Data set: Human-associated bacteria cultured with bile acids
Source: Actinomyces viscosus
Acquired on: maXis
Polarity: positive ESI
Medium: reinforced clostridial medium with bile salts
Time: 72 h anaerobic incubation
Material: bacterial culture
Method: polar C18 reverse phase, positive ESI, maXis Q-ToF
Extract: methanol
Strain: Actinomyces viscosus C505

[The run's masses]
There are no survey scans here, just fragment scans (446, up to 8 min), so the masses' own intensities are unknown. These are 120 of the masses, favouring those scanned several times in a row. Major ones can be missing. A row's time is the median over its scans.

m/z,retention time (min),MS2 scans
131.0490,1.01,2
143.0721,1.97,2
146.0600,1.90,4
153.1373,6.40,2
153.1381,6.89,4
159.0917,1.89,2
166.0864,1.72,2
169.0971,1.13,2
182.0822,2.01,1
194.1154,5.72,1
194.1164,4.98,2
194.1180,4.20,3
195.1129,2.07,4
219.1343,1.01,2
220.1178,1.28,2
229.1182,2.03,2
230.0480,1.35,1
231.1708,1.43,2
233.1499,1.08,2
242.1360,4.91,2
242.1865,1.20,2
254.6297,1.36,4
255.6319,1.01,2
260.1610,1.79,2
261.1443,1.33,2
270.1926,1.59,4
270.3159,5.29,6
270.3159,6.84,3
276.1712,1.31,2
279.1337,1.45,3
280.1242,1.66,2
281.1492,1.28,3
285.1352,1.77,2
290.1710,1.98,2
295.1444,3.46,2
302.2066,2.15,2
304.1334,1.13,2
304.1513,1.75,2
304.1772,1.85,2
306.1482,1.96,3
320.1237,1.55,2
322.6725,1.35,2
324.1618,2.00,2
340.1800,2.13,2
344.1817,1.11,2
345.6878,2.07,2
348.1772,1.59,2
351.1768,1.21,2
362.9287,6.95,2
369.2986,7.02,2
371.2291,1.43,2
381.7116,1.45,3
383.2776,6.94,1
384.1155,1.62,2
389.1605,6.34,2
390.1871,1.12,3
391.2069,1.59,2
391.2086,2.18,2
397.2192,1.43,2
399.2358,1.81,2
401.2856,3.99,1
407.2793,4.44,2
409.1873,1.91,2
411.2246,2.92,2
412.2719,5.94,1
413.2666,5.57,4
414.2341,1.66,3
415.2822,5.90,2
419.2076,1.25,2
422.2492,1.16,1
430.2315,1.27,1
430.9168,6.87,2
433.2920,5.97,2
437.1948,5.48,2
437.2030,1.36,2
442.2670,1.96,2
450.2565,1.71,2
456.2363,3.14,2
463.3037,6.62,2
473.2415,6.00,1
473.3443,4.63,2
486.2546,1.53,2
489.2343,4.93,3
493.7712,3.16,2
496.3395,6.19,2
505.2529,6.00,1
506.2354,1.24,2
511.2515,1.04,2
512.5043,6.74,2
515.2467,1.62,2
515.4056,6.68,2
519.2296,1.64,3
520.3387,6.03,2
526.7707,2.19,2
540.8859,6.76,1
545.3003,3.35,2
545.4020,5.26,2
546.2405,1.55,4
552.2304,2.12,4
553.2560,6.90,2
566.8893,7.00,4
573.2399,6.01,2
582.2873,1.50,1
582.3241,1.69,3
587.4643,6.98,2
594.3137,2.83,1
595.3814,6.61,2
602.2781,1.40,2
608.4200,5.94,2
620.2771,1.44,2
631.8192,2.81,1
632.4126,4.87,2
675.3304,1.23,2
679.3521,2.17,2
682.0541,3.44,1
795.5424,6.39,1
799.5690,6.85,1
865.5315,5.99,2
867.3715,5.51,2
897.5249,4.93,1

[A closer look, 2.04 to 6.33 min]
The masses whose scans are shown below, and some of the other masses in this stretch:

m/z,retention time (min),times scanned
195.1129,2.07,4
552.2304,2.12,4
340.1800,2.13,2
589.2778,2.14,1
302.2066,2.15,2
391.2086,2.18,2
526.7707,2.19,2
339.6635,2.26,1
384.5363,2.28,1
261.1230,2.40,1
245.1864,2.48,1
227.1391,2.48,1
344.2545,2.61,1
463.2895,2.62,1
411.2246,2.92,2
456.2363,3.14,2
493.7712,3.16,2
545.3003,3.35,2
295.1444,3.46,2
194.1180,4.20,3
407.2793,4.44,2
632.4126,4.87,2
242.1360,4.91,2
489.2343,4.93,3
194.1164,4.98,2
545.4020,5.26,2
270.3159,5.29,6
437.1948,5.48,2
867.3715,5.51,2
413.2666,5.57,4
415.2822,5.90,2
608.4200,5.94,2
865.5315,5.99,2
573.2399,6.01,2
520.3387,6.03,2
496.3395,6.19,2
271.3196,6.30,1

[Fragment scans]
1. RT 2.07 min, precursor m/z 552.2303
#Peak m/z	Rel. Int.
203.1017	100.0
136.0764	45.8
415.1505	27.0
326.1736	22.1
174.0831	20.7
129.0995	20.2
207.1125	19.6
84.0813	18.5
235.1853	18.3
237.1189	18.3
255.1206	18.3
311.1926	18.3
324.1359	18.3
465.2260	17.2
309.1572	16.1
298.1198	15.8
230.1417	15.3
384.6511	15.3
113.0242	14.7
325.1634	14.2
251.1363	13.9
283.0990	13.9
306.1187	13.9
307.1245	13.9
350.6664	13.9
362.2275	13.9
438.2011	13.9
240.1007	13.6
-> C24H34N5O10+; most likely C24H33N5O10 as [M+H]+. No structure assigned. (p = 0.92). Class: Polypeptides. A better scan would help confirm this.
Assigned peaks: 84.0813 C5H10N+; 113.0242 C5H5O3+; 136.0764 C8H10NO+; 203.1017 C8H15N2O4+; 207.1125 C11H15N2O2+; 230.1417 C14H18N2O+•; 237.1189 C7H17N4O5+; 255.1206 C11H17N3O4+•; 307.1245 C10H19N4O7+; 311.1926 C11H27N4O6+; 325.1634 C17H25O6+; 415.1505 C21H23N2O7+; 438.2011 C21H30N2O8+•
Structure candidates for C24H33N5O10 [M+H]+, most likely first: CC(NC(=O)C(N)CC(=O)O)C(=O)NC(Cc1ccc(O)cc1)C(=O)N1CCCC1C(=O)NC(CO)C(=O)O 0.49; not listed 0.51

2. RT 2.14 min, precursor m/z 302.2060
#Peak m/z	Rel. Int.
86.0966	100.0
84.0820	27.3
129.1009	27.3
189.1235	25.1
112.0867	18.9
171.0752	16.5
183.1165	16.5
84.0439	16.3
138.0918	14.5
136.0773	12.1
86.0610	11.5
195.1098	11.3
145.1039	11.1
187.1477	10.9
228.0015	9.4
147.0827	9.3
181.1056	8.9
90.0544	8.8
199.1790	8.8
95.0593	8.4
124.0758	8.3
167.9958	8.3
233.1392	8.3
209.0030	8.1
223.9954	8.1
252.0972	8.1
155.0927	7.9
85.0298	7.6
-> Ion formula probably C14H28N3O4+. A better scan would help confirm this. (p = 0.88).
Assigned peaks: 84.0439 C4H6NO+; 86.0966 C5H12N+; 90.0544 C3H8NO2+; 112.0867 C5H10N3+; 124.0758 C7H10NO+; 138.0918 C8H12NO+; 189.1235 C8H17N2O3+
Structure candidates for C14H27N3O4 [M+H]+, most likely first: Ile-Gly-Ile, CCC(C)C(N)C(=O)NCC(=O)NC(C(=O)O)C(C)CC 0.12; Ile-Leu-Gly, CCC(C)C(N)C(=O)NC(CC(C)C)C(=O)NCC(=O)O 0.05; Ile-Ile-Gly, CCC(C)C(N)C(=O)NC(C(=O)NCC(=O)O)C(C)CC 0.05; Leu-Ile-Gly, CCC(C)C(NC(=O)C(N)CC(C)C)C(=O)NCC(=O)O 0.04; not listed 0.74

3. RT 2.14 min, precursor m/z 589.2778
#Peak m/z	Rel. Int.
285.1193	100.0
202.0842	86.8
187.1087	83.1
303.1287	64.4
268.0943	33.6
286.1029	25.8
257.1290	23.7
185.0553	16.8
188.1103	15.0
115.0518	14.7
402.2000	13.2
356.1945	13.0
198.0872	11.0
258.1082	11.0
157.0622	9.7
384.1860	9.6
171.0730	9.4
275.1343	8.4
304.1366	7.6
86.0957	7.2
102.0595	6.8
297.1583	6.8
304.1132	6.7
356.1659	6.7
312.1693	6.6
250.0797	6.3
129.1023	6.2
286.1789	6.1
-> Fragments with one fitting formula: 86.0957 C5H12N+. Formula: undetermined. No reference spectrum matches.

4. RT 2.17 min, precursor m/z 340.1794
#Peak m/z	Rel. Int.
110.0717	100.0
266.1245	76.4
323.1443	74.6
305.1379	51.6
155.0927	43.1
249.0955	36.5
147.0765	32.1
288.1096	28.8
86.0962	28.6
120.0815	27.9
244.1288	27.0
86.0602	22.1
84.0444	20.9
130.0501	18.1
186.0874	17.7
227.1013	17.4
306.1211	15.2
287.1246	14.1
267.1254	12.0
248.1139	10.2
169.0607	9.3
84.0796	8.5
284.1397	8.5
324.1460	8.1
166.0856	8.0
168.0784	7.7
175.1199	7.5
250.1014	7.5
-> Fragments with one fitting formula: 130.0501 C5H8NO3+, 120.0815 C8H10N+, 86.0962 C5H12N+, 86.0602 C4H8NO+, 84.0444 C4H6NO+. Formula: undetermined. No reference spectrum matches.

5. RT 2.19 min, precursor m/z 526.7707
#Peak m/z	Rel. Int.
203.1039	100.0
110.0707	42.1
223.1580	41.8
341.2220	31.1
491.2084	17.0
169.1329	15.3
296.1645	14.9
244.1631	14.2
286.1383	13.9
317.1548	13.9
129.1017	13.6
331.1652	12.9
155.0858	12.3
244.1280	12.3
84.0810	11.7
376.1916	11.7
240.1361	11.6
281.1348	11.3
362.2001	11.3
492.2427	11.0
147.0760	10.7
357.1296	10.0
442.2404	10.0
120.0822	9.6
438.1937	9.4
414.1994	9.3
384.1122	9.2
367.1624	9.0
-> Fragments with one fitting formula: 155.0858 C12H11+, 147.0760 C5H11N2O3+, 110.0707 C5H8N3+, 84.0810 C5H10N+. Formula: undetermined. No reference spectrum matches.

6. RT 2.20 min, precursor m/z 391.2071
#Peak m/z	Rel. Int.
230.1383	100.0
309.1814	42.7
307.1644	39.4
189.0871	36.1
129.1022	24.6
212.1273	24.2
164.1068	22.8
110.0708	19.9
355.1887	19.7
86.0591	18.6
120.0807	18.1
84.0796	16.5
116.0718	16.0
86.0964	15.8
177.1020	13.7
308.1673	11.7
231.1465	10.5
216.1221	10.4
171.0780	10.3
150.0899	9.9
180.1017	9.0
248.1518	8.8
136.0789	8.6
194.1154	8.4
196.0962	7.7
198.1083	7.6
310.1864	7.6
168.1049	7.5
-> C17H31N2O8+; most likely C17H30N2O8 as [M+H]+. No structure assigned. (p = 0.87). Class: Carboxylic acids and derivatives. A better scan would help confirm this.
Assigned peaks: 86.0591 C4H8NO+; 86.0964 C5H12N+; 120.0807 C8H10N+; 129.1022 C6H13N2O+; 164.1068 C10H14NO+; 177.1020 C10H13N2O+; 180.1017 C10H14NO2+; 189.0871 C7H13N2O4+; 196.0962 C10H14NO3+; 212.1273 C11H18NO3+; 216.1221 C10H18NO4+; 230.1383 C11H20NO4+; 307.1644 C16H23N2O4+; 309.1814 C16H25N2O4+
Structure candidates for C17H30N2O8 [M+H]+, most likely first: CC(C)CC(NCC(=O)C(O)C(O)C(O)CO)C(=O)N1CCCC1C(=O)O (in silico) 0.14; not listed 0.86

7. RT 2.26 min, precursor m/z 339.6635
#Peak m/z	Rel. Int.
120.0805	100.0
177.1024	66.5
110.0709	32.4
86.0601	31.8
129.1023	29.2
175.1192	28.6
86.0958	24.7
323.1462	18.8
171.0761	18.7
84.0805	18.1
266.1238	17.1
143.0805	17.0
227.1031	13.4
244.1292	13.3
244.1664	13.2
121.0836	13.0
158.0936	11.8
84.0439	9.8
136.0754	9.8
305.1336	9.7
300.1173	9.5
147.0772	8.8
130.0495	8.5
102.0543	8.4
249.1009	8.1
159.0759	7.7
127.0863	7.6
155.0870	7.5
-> Fragments with one fitting formula: 130.0495 C5H8NO3+, 120.0805 C8H10N+, 110.0709 C5H8N3+, 102.0543 C4H8NO2+, 86.0958 C5H12N+, 86.0601 C4H8NO+, 84.0805 C5H10N+, 84.0439 C4H6NO+. Formula: undetermined. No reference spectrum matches.

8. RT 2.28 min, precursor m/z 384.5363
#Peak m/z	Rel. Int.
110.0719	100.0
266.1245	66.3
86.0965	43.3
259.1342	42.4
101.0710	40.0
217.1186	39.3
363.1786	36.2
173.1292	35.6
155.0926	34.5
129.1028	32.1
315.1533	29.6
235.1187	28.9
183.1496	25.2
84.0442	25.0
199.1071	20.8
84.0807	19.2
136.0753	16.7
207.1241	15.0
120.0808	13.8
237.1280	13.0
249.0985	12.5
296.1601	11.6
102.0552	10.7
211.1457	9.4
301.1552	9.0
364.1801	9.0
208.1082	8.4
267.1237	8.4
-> Fragments with one fitting formula: 129.1028 C6H13N2O+, 120.0808 C8H10N+, 102.0552 C4H8NO2+, 101.0710 C4H9N2O+, 86.0965 C5H12N+, 84.0807 C5H10N+, 84.0442 C4H6NO+. Formula: undetermined. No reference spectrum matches.

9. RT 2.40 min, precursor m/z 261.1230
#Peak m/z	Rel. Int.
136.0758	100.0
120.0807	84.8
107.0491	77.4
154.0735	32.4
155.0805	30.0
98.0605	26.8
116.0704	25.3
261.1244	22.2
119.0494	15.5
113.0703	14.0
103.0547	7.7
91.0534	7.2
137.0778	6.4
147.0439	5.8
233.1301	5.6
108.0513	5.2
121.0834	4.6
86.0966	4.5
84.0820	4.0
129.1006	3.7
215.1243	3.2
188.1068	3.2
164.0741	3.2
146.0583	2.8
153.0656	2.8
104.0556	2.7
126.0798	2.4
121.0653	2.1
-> [M+H]+ of C14H16N2O3. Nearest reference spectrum cyclo(tyrosyl-prolyl), C(c1ccc(O)cc1)C1N=C(O)C2CCCN2C1=O; the fit is partial, so an isomer is as likely. Compound class: Organic acids and derivatives / Carboxylic acids and derivatives.
Assigned peaks: 91.0534 C7H7+; 98.0605 C5H8NO+; 107.0491 C7H7O+; 113.0703 C5H9N2O+; 119.0494 C8H7O+; 121.0653 C8H9O+; 136.0758 C8H10NO+; 147.0439 C9H7O2+; 153.0656 C7H9N2O2+; 154.0735 C7H10N2O2+•; 155.0805 C7H11N2O2+; 188.1068 C12H14NO+; 261.1244 precursor

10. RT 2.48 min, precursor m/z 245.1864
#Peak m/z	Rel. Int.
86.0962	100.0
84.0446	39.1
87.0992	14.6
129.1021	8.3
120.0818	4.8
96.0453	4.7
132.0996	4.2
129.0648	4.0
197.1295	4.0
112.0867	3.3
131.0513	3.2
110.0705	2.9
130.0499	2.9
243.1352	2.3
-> [M+H]+ of C12H24N2O3; a weak lead is Leucylleucine, CC(C)CC(N)C(=O)NC(CC(C)C)C(=O)O or something close to it. (p = 0.52). Class: Carboxylic acids and derivatives. A better scan would help confirm this.
Assigned peaks: 84.0446 C4H6NO+; 86.0962 C5H12N+; 96.0453 C5H6NO+; 129.1021 C6H13N2O+
Structure candidates for C12H24N2O3 [M+H]+, most likely first: Leucylleucine, CC(C)CC(N)C(=O)NC(CC(C)C)C(=O)O 0.24; H-Leu-Ile-OH, CCC(C)C(NC(=O)C(N)CC(C)C)C(=O)O 0.07; 2-[[(2S)-2-amino-4-methylpentanoyl]amino]hexanoic acid, CCCCC(NC(=O)C(N)CC(C)C)C(=O)O 0.06; not listed 0.63

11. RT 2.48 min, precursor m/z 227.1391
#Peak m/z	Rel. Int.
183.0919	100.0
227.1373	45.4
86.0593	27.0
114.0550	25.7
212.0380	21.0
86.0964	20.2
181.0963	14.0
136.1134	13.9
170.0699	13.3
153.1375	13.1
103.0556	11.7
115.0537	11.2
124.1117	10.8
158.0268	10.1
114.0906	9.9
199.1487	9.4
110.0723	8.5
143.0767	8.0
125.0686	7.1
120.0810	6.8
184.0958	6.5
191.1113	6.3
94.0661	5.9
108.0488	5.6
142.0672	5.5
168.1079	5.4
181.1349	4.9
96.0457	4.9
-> Ion formula probably C11H19N2O3+.

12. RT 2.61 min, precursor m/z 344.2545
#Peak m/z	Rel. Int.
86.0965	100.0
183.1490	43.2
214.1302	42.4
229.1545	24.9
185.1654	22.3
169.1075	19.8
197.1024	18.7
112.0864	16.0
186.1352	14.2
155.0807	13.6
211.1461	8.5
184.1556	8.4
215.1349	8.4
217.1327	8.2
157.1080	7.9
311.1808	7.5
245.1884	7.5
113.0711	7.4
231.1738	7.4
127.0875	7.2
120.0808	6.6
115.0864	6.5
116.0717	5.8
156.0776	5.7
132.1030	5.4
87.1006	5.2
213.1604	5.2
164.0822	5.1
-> Ion formula C17H34N3O4+; adduct and structure open. (p = 0.94).
Assigned peaks: 86.0965 C5H12N+; 112.0864 C5H10N3+; 113.0711 C5H9N2O+; 115.0864 C5H11N2O+; 120.0808 C8H10N+; 127.0875 C6H11N2O+; 155.0807 C7H11N2O2+; 156.0776 C6H10N3O2+; 164.0822 C8H10N3O+; 183.1490 C10H19N2O+; 185.1654 C10H21N2O+; 213.1604 C11H21N2O2+; 229.1545 C11H21N2O3+; 231.1738 C16H23O+
Structure candidates for C17H33N3O4 [M+H]+, most likely first: Leu-Val-Ile, CCC(C)C(NC(=O)C(NC(=O)C(N)CC(C)C)C(C)C)C(=O)O 0.09; Leu-Val-Leu, CC(C)CC(N)C(=O)NC(C(=O)NC(CC(C)C)C(=O)O)C(C)C 0.06; Ile-Ile-Val, CCC(C)C(N)C(=O)NC(C(=O)NC(C(=O)O)C(C)C)C(C)CC 0.05; not listed 0.80

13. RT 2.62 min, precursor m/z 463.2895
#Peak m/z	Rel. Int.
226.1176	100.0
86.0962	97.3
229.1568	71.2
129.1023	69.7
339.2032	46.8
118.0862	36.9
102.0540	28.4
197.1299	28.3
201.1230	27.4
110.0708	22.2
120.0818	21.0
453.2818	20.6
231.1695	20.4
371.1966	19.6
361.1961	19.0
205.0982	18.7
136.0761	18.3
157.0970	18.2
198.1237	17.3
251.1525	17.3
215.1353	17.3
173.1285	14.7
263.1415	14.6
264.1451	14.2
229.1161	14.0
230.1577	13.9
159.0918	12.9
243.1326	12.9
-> Ion formula probably C22H40N4NaO5+. This ion alone may not settle the call. (p = 0.52).
Assigned peaks: 86.0962 C5H12N+; 110.0708 C5H8N3+; 118.0862 C5H12NO2+; 129.1023 C6H13N2O+; 136.0761 C8H10NO+; 157.0970 C7H13N2O2+; 159.0918 C10H11N2+; 173.1285 C8H17N2O2+; 198.1237 C9H16N3O2+; 201.1230 C9H17N2O3+; 215.1353 C8H20N2NaO3+; 229.1161 C8H18N2NaO4+; 229.1568 C14H22NaO+; 231.1695 C11H23N2O3+; 263.1415 C19H19O+; 361.1961 C17H28N3NaO4+•

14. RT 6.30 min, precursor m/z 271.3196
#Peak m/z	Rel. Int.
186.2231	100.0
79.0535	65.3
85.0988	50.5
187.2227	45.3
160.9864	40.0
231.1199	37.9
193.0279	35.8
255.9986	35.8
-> Ion formula probably C18H40N+. The selected precursor is its M+1 isotope peak.

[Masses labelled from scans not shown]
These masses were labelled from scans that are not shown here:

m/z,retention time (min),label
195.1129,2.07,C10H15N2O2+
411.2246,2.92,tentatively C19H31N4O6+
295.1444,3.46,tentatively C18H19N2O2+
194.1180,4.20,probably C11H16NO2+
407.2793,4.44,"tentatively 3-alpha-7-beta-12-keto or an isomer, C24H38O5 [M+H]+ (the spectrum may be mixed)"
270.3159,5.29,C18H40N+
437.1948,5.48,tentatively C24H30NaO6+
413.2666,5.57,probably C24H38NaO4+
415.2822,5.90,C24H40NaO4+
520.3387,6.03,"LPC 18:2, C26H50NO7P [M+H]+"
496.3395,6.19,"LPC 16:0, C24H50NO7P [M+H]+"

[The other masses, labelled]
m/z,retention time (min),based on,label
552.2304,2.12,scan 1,probably C24H33N5O10 [M+H]+
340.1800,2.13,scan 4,unknown
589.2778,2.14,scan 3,unknown
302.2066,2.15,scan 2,tentatively C14H28N3O4+
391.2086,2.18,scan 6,probably C17H30N2O8 [M+H]+
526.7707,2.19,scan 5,unknown
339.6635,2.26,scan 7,unknown
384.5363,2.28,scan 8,unknown
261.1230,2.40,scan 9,"tentatively cyclo(tyrosyl-prolyl) or an isomer, C14H16N2O3 [M+H]+"
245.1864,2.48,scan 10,"tentatively Leucylleucine or an isomer, C12H24N2O3 [M+H]+"
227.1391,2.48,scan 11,tentatively C11H19N2O3+
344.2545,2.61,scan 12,C17H34N3O4+
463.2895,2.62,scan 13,tentatively C22H40N4NaO5+
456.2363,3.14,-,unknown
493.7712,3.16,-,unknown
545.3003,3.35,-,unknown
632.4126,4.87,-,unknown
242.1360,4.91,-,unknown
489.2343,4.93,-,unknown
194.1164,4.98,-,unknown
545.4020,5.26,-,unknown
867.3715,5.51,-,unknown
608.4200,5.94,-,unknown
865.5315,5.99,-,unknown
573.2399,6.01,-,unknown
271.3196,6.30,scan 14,perhaps an isotope peak of C18H40N+